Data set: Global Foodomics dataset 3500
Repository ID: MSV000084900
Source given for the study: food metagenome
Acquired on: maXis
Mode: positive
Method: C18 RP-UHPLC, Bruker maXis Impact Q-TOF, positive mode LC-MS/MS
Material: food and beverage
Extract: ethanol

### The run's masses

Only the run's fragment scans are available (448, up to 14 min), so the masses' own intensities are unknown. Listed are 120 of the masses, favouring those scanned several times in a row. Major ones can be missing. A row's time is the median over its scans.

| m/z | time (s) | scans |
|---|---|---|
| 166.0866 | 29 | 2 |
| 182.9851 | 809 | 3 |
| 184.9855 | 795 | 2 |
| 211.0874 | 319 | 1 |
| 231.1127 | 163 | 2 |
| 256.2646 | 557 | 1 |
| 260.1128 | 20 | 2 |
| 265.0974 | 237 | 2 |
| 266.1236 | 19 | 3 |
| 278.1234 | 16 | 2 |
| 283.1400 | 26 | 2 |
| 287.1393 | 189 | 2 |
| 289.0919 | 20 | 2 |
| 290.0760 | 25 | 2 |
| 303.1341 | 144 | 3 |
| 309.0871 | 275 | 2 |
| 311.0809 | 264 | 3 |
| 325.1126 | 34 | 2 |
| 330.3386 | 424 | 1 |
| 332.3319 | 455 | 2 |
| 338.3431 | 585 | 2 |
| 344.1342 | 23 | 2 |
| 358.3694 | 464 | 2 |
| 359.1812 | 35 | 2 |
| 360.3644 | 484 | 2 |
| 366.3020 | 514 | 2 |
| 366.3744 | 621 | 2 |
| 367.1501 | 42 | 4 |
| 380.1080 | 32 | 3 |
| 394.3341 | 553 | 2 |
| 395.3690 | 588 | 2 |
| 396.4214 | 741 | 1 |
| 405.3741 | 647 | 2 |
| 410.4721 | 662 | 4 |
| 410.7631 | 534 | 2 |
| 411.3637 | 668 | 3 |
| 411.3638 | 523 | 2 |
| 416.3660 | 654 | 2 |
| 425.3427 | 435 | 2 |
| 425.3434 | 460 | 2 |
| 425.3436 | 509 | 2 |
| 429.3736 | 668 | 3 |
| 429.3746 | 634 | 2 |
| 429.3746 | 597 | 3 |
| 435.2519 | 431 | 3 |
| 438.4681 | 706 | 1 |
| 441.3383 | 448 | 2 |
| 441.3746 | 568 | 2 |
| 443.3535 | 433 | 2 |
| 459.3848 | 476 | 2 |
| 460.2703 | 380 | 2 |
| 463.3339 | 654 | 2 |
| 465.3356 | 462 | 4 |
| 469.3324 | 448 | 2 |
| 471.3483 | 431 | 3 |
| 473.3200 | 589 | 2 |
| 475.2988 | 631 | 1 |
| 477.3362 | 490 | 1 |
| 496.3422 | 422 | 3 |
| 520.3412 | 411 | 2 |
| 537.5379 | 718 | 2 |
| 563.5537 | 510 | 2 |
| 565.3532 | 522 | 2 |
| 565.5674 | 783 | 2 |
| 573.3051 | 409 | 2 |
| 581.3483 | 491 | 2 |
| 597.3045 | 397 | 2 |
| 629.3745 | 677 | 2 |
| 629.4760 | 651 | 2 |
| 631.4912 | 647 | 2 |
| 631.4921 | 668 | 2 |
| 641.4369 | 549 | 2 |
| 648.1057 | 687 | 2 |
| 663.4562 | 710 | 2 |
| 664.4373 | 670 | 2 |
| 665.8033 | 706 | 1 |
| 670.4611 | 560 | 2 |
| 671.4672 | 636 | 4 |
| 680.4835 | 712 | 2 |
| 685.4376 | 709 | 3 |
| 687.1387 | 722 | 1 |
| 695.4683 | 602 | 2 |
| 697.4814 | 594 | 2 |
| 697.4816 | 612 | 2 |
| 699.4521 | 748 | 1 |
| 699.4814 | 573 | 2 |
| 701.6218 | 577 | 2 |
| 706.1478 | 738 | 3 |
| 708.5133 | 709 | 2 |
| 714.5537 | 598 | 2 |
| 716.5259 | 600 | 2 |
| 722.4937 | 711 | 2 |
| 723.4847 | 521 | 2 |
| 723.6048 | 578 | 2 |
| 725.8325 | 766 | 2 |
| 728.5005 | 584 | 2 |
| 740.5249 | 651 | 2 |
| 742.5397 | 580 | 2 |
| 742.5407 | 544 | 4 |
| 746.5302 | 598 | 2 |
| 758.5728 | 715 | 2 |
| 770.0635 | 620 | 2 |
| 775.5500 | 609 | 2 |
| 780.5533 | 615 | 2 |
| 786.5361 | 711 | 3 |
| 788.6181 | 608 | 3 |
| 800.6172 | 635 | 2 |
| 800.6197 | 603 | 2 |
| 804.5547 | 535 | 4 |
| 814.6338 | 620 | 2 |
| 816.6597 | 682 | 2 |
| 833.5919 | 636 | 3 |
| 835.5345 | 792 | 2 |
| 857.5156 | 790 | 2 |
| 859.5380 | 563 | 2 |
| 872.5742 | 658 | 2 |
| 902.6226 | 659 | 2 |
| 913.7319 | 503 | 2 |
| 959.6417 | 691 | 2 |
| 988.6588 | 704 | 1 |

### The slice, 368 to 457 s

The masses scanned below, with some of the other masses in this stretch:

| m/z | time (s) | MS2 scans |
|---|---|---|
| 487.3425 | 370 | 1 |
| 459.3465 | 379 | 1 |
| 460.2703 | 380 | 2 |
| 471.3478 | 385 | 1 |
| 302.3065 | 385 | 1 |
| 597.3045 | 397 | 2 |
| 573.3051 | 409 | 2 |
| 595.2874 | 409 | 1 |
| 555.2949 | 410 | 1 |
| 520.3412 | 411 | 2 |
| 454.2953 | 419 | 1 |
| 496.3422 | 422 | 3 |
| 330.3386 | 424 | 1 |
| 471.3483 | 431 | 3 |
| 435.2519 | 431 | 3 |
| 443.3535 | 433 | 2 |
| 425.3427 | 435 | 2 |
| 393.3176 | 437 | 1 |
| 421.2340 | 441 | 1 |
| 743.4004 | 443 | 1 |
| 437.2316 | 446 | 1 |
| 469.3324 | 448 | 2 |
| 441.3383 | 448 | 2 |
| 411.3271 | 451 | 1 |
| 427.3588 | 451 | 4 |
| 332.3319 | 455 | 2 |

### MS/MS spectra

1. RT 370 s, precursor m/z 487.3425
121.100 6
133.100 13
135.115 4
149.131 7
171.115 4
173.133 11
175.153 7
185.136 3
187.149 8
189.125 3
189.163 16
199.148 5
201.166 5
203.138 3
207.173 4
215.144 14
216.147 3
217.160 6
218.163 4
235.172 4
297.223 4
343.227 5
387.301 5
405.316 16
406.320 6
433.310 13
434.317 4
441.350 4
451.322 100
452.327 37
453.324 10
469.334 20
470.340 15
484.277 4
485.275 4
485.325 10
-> Ion C30H47O5+, likely [M+H]+ of C30H46O5; structure open. (p = 0.76).
Peak formulas, by exact mass: 173.133: C13H17+ | 187.149: C14H19+ | 189.163: C14H21+ | 199.148: C15H19+ | 215.144: C15H19O+ | 217.160: C15H21O+ | 297.223: C21H29O+ loss of C9H18O4 | 343.227: C22H31O3+ loss of C8H16O2 | 405.316: C29H41O+ | 433.310: C30H41O2+ loss of 3 H2O | 451.322: C30H43O3+ loss of 2 H2O | 469.334: C30H45O4+ loss of H2O | 470.340: C30H46O4+•

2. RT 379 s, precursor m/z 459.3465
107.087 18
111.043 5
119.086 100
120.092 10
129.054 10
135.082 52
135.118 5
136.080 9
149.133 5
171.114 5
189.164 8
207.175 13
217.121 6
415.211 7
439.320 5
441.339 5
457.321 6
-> Fragments with one fitting formula: 135.118 C10H15+, 119.086 C9H11+, 107.087 C8H11+. No confident formula. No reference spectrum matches.

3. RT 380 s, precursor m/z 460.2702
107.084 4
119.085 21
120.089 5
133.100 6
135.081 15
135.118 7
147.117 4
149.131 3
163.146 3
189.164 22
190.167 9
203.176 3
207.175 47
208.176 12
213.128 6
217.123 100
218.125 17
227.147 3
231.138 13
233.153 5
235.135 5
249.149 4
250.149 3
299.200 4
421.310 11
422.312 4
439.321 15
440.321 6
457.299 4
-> Ion formula probably C26H38NO6+. (p = 0.57).
Peak formulas, by exact mass: 119.085: C9H11+ | 135.081: C9H11O+ | 135.118: C10H15+ | 189.164: C14H21+ | 207.175: C14H23O+ | 213.128: C15H17O+ | 217.123: C14H17O2+ | 231.138: C15H19O2+ | 233.153: C15H21O2+ | 235.135: C14H19O3+

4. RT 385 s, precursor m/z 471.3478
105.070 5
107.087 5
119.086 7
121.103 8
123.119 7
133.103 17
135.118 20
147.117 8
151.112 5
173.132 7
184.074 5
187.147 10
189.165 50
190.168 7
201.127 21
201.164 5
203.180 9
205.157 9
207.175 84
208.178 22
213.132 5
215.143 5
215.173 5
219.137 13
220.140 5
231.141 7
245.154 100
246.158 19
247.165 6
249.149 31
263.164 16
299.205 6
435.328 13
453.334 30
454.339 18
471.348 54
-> Ion C30H47O4+, likely [M+H]+ of C30H46O4; structure open. (p = 0.88).
Peak formulas, by exact mass: 105.070: C8H9+ | 107.087: C8H11+ | 119.086: C9H11+ | 121.103: C9H13+ | 135.118: C10H15+ | 147.117: C11H15+ | 151.112: C10H15O+ | 173.132: C13H17+ | 189.165: C14H21+ | 201.127: C14H17O+ | 201.164: C15H21+ | 203.180: C15H23+ | 207.175: C14H23O+ | 215.143: C15H19O+ | 245.154: C16H21O2+ | 249.149: C15H21O3+ | 263.164: C16H23O3+ | 435.328: C30H43O2+ loss of 2 H2O | 471.348: precursor

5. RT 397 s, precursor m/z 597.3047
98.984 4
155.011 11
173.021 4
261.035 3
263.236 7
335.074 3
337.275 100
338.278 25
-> A weak lead: LPI 18:2, C27H49O12P, [M+H]+. (p = 0.67).
Peak formulas, by exact mass: 155.011: C3H8O5P+ | 173.021: C3H10O6P+ | 337.275: C21H37O3+

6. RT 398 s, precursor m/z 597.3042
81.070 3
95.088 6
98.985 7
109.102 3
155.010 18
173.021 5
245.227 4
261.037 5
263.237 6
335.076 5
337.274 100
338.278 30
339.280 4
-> A weak lead: LPI 18:2, C27H49O12P, [M+H]+. (p = 0.67).
Peak formulas, by exact mass: 98.985: H4O4P+ | 155.010: C3H8O5P+ | 173.021: C3H10O6P+ | 261.037: C6H14O9P+ | 263.237: C18H31O+ | 335.076: C9H20O11P+ | 337.274: C21H37O3+

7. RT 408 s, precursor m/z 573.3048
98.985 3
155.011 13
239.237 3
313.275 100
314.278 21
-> Probably LPI 16:0, C25H49O12P, as [M+H]+. (p = 0.90).
Peak formulas, by exact mass: 155.011: C3H8O5P+ | 313.275: C19H37O3+

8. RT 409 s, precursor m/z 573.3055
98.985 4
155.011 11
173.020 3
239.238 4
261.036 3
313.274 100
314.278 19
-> Probably LPI 16:0, C25H49O12P, as [M+H]+. (p = 0.90).
Peak formulas, by exact mass: 155.011: C3H8O5P+ | 239.238: C16H31O+ | 313.274: C19H37O3+

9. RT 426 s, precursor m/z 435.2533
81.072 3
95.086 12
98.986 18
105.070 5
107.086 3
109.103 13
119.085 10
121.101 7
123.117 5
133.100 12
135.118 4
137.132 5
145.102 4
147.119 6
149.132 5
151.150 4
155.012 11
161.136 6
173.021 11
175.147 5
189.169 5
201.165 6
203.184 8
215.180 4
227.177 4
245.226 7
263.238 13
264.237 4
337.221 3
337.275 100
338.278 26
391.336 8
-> A weak lead: LPA 18:2, C21H39O7P, [M+H]+. (p = 0.57).
Peak formulas, by exact mass: 95.086: C7H11+ | 105.070: C8H9+ | 109.103: C8H13+ | 119.085: C9H11+ | 121.101: C9H13+ | 123.117: C9H15+ | 135.118: C10H15+ | 137.132: C10H17+ | 145.102: C11H13+ | 149.132: C11H17+ | 151.150: C11H19+ | 155.012: C3H8O5P+ | 173.021: C3H10O6P+ | 201.165: C15H21+ | 215.180: C16H23+ | 245.226: C18H29+ | 263.238: C18H31O+ loss of C3H9O6P | 337.275: C21H37O3+ loss of H3PO4

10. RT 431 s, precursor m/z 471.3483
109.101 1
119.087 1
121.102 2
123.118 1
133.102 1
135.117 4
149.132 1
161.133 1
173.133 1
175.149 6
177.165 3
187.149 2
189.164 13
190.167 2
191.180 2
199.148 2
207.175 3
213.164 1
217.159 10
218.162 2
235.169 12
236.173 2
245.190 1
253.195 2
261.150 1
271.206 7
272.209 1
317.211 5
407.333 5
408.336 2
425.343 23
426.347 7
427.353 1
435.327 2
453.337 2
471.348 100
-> Tentatively enoxolone, CC1(C(=O)O)CCC2(C)CCC3(C)C(=CC(=O)C4C5(C)CCC(O)C(C)(C)C5CCC43C)C2C1 (C30H46O4, [M+H]+). (p = 0.60).
Peak formulas, by exact mass: 109.101: C8H13+ | 119.087: C9H11+ | 121.102: C9H13+ | 123.118: C9H15+ | 133.102: C10H13+ | 135.117: C10H15+ | 161.133: C12H17+ | 173.133: C13H17+ | 175.149: C13H19+ | 177.165: C13H21+ | 187.149: C14H19+ | 189.164: C14H21+ | 191.180: C14H23+ | 199.148: C15H19+ | 207.175: C14H23O+ | 213.164: C16H21+ | 217.159: C15H21O+ | 235.169: C15H23O2+ | 245.190: C17H25O+ | 253.195: C19H25+ | 261.150: C16H21O3+ | 271.206: C19H27O+ | 317.211: C20H29O3+ loss of C10H18O | 407.333: C29H43O+ loss of CH2O2 + H2O | 425.343: C29H45O2+ loss of CH2O2 | 435.327: C30H43O2+ loss of 2 H2O | 453.337: C30H45O3+ loss of H2O | 471.348: precursor
Candidates for C30H46O4 [M+H]+, with the chance of each: 60% enoxolone, CC1(C(=O)O)CCC2(C)CCC3(C)C(=CC(=O)C4C5(C)CCC(O)C(C)(C)C5CCC43C)C2C1 | 7% Obtusilin, CC1CCC2(C(=O)O)CCC3(C)C(=CC(=O)C4C5(C)CCC(O)C(C)(C)C5CCC43C)C2C1C | 5% CC1(C)CCC2(C(=O)O)CCC3(C)C(=CC(=O)C4C5(C)CCC(O)C(C)(C)C5CCC43C)C2C1 | 28% none of these

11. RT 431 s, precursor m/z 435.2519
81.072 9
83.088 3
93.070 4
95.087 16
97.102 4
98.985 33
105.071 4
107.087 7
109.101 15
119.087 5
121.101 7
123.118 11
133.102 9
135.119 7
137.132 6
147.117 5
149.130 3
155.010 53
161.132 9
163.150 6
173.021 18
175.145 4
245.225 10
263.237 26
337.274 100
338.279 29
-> A weak lead: LPA 18:2, C21H39O7P, [M+H]+. (p = 0.58).
Peak formulas, by exact mass: 95.087: C7H11+ | 97.102: C7H13+ | 98.985: H4O4P+ | 107.087: C8H11+ | 109.101: C8H13+ | 119.087: C9H11+ | 121.101: C9H13+ | 123.118: C9H15+ | 133.102: C10H13+ | 137.132: C10H17+ | 147.117: C11H15+ | 155.010: C3H8O5P+ | 161.132: C12H17+ | 173.021: C3H10O6P+ | 263.237: C18H31O+ loss of C3H9O6P | 337.274: C21H37O3+ loss of H3PO4

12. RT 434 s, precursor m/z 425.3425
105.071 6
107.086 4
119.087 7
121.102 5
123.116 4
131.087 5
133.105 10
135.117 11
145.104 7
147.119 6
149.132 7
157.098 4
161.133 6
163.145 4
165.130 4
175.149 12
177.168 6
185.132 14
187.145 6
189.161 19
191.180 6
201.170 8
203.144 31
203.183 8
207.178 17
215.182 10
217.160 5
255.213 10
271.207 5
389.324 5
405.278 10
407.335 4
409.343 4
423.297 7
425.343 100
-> Ion formula probably C29H45O2+. May be an in-source fragment. (p = 0.76).
Peak formulas, by exact mass: 105.071: C8H9+ | 107.086: C8H11+ | 119.087: C9H11+ | 121.102: C9H13+ | 131.087: C10H11+ | 135.117: C10H15+ | 147.119: C11H15+ | 161.133: C12H17+ | 175.149: C13H19+ | 185.132: C14H17+ | 191.180: C14H23+ | 203.144: C14H19O+ | 217.160: C15H21O+ | 255.213: C19H27+ loss of C10H18O2 | 271.207: C19H27O+ loss of C10H18O | 389.324: C29H41+ loss of 2 H2O | 407.335: C29H43O+ loss of H2O | 425.343: precursor

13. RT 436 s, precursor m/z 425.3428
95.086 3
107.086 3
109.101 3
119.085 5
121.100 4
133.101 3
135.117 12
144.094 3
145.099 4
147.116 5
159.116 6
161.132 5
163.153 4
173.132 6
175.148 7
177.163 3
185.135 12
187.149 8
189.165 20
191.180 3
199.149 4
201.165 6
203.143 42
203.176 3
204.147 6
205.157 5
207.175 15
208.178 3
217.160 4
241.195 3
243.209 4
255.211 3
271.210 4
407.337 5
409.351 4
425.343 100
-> Composition C29H45O2+; not identified further. May be an in-source fragment. (p = 1.00).
Peak formulas, by exact mass: 95.086: C7H11+ | 107.086: C8H11+ | 109.101: C8H13+ | 133.101: C10H13+ | 135.117: C10H15+ | 159.116: C12H15+ | 161.132: C12H17+ | 173.132: C13H17+ | 175.148: C13H19+ | 177.163: C13H21+ | 187.149: C14H19+ | 189.165: C14H21+ | 191.180: C14H23+ | 199.149: C15H19+ | 201.165: C15H21+ | 203.143: C14H19O+ | 207.175: C14H23O+ | 217.160: C15H21O+ | 241.195: C18H25+ loss of C11H20O2 | 255.211: C19H27+ loss of C10H18O2 | 425.343: precursor

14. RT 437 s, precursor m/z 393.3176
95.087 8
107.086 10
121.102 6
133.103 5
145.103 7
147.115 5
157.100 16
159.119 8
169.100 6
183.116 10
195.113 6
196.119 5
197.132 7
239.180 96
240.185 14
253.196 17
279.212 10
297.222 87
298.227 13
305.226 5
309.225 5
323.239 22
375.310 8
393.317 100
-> Ion formula probably C28H41O+. (p = 0.70).
Peak formulas, by exact mass: 107.086: C8H11+ | 121.102: C9H13+ | 197.132: C15H17+ loss of C13H24O | 239.180: C18H23+ loss of C10H18O | 253.196: C19H25+ loss of C9H16O | 279.212: C21H27+ loss of C7H14O | 297.222: C21H29O+ loss of C7H12 | 305.226: C23H29+ loss of C5H12O | 323.239: C23H31O+ loss of C5H10 | 393.317: precursor
Candidates, with the chance of each: 13% 1alpha,25-dihydroxyvitamin D2, C=C1C(=CC=C2CCCC3(C)C2CCC3C(C)C=CC(C)C(C)(C)O)CC(O)CC1O as [M+H-2H2O]+ | 5% C=C1CCC(O)CC1=CC=C1C=CCC2(C)C1CCC2C(C)C=CC(=C)C(C)C as [M+H]+ | 4% C=C(C=CC(C)C1CCC2C3=CC=C4CCCCC4(C)C3CCC21C)C(C)C=O as [M+H]+ | 78% none of these

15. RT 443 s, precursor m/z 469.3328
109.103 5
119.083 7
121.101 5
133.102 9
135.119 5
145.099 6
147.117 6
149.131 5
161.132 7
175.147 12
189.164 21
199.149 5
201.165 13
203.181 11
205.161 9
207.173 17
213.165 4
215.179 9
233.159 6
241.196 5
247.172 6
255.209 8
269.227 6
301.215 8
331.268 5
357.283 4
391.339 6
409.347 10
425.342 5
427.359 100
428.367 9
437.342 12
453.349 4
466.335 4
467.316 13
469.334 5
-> Ion formula probably C30H45O4+. Some main peaks are unassigned, so the spectrum may be mixed.

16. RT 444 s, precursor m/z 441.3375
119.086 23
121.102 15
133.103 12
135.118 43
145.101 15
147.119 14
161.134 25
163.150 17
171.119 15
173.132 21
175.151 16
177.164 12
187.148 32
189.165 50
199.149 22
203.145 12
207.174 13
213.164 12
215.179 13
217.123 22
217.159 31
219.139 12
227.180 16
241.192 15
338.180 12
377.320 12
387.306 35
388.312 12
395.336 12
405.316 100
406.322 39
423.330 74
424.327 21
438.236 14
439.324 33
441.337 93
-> Ion C29H45O3+, likely [M+H]+ of C29H44O3; structure open. (p = 0.70).
Peak formulas, by exact mass: 119.086: C9H11+ | 121.102: C9H13+ | 135.118: C10H15+ | 145.101: C11H13+ | 173.132: C13H17+ | 177.164: C13H21+ | 187.148: C14H19+ | 189.165: C14H21+ | 199.149: C15H19+ | 203.145: C14H19O+ | 207.174: C14H23O+ | 213.164: C16H21+ | 215.179: C16H23+ | 217.123: C14H17O2+ | 217.159: C15H21O+ | 219.139: C14H19O2+ | 227.180: C17H23+ | 377.320: C28H41+ loss of CH2O2 + H2O | 387.306: C29H39+ loss of 3 H2O | 388.312: C29H40+• | 405.316: C29H41O+ loss of 2 H2O | 423.330: C29H43O2+ loss of H2O | 441.337: precursor

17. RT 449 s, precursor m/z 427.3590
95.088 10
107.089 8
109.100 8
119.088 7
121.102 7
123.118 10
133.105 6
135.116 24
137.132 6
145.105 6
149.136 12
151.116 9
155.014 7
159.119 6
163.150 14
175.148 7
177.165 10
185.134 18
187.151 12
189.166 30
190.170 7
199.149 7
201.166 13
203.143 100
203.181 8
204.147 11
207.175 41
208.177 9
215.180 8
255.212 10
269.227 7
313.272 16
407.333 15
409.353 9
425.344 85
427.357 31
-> Ion formula probably C29H47O2+. (p = 0.88).
Peak formulas, by exact mass: 121.102: C9H13+ | 123.118: C9H15+ | 135.116: C10H15+ | 137.132: C10H17+ | 163.150: C12H19+ | 175.148: C13H19+ | 177.165: C13H21+ | 185.134: C14H17+ | 189.166: C14H21+ | 199.149: C15H19+ | 201.166: C15H21+ | 203.143: C14H19O+ | 203.181: C15H23+ | 207.175: C14H23O+ | 215.180: C16H23+ | 255.212: C19H27+ loss of C10H20O2 | 269.227: C20H29+ loss of C9H18O2 | 427.357: precursor

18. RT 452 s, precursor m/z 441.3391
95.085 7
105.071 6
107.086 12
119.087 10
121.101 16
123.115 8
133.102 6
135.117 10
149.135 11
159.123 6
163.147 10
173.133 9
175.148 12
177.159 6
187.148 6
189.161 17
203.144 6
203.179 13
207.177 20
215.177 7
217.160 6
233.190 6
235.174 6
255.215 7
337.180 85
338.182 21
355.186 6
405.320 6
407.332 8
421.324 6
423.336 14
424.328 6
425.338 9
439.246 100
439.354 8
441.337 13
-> Ion formula probably C29H45O3+. This scan alone may not settle the call. Some main peaks are unassigned, so the spectrum may be mixed.

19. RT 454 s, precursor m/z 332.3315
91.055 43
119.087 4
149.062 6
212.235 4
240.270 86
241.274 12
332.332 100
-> Composition C23H42N+; not identified further. (p = 1.00).
Peak formulas, by exact mass: 91.055: C7H7+ | 240.270: C16H34N+ loss of C7H8 | 332.332: precursor

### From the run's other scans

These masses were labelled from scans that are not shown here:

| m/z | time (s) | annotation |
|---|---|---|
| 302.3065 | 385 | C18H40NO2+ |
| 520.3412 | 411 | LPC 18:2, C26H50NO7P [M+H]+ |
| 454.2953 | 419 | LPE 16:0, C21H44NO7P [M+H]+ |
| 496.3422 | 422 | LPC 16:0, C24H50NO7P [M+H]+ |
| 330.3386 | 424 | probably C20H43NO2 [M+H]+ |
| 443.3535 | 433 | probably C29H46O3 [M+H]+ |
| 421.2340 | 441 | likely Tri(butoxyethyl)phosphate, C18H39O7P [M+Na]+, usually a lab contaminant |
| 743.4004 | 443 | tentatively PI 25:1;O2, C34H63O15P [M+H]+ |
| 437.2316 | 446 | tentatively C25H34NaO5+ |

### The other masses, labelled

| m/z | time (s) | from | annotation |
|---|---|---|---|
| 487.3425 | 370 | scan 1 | probably C30H46O5 [M+H]+ |
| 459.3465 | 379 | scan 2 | unassigned |
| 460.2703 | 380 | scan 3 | tentatively C26H38NO6+ |
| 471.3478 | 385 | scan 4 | probably C30H46O4 [M+H]+ |
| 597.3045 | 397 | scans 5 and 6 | tentatively LPI 18:2, C27H49O12P [M+H]+ |
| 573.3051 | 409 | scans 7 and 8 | likely LPI 16:0, C25H49O12P [M+H]+ |
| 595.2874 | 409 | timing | probably [M+Na]+ of the molecule that gives 573.3051 (likely LPI 16:0) |
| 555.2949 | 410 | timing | probably [M+H-H2O]+ of the molecule that gives 573.3051 (likely LPI 16:0) |
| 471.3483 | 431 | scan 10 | tentatively enoxolone, C30H46O4 [M+H]+ |
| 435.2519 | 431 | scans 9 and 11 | tentatively LPA 18:2, C21H39O7P [M+H]+ |
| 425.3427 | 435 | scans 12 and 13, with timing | probably [M+H-H2O]+ of the molecule that gives 443.3535 (C29H46O3) |
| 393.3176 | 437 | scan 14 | tentatively C28H41O+ |
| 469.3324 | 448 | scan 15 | tentatively C30H45O4+ (the spectrum may be mixed) |
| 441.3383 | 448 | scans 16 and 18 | probably C29H44O3 [M+H]+ |
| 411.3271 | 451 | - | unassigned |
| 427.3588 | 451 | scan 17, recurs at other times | tentatively C29H47O2+ (perhaps background, or a peak's tail) |
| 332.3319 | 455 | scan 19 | C23H42N+ |

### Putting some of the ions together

- At 409 s, 3 masses probably come from one molecule, likely LPI 16:0 (C25H49O12P): 573.3051 [M+H]+, 595.2874 [M+Na]+ and 555.2949 [M+H-H2O]+.
- At 433 s, 2 masses probably come from one molecule, C29H46O3: 443.3535 [M+H]+ and 425.3427 [M+H-H2O]+.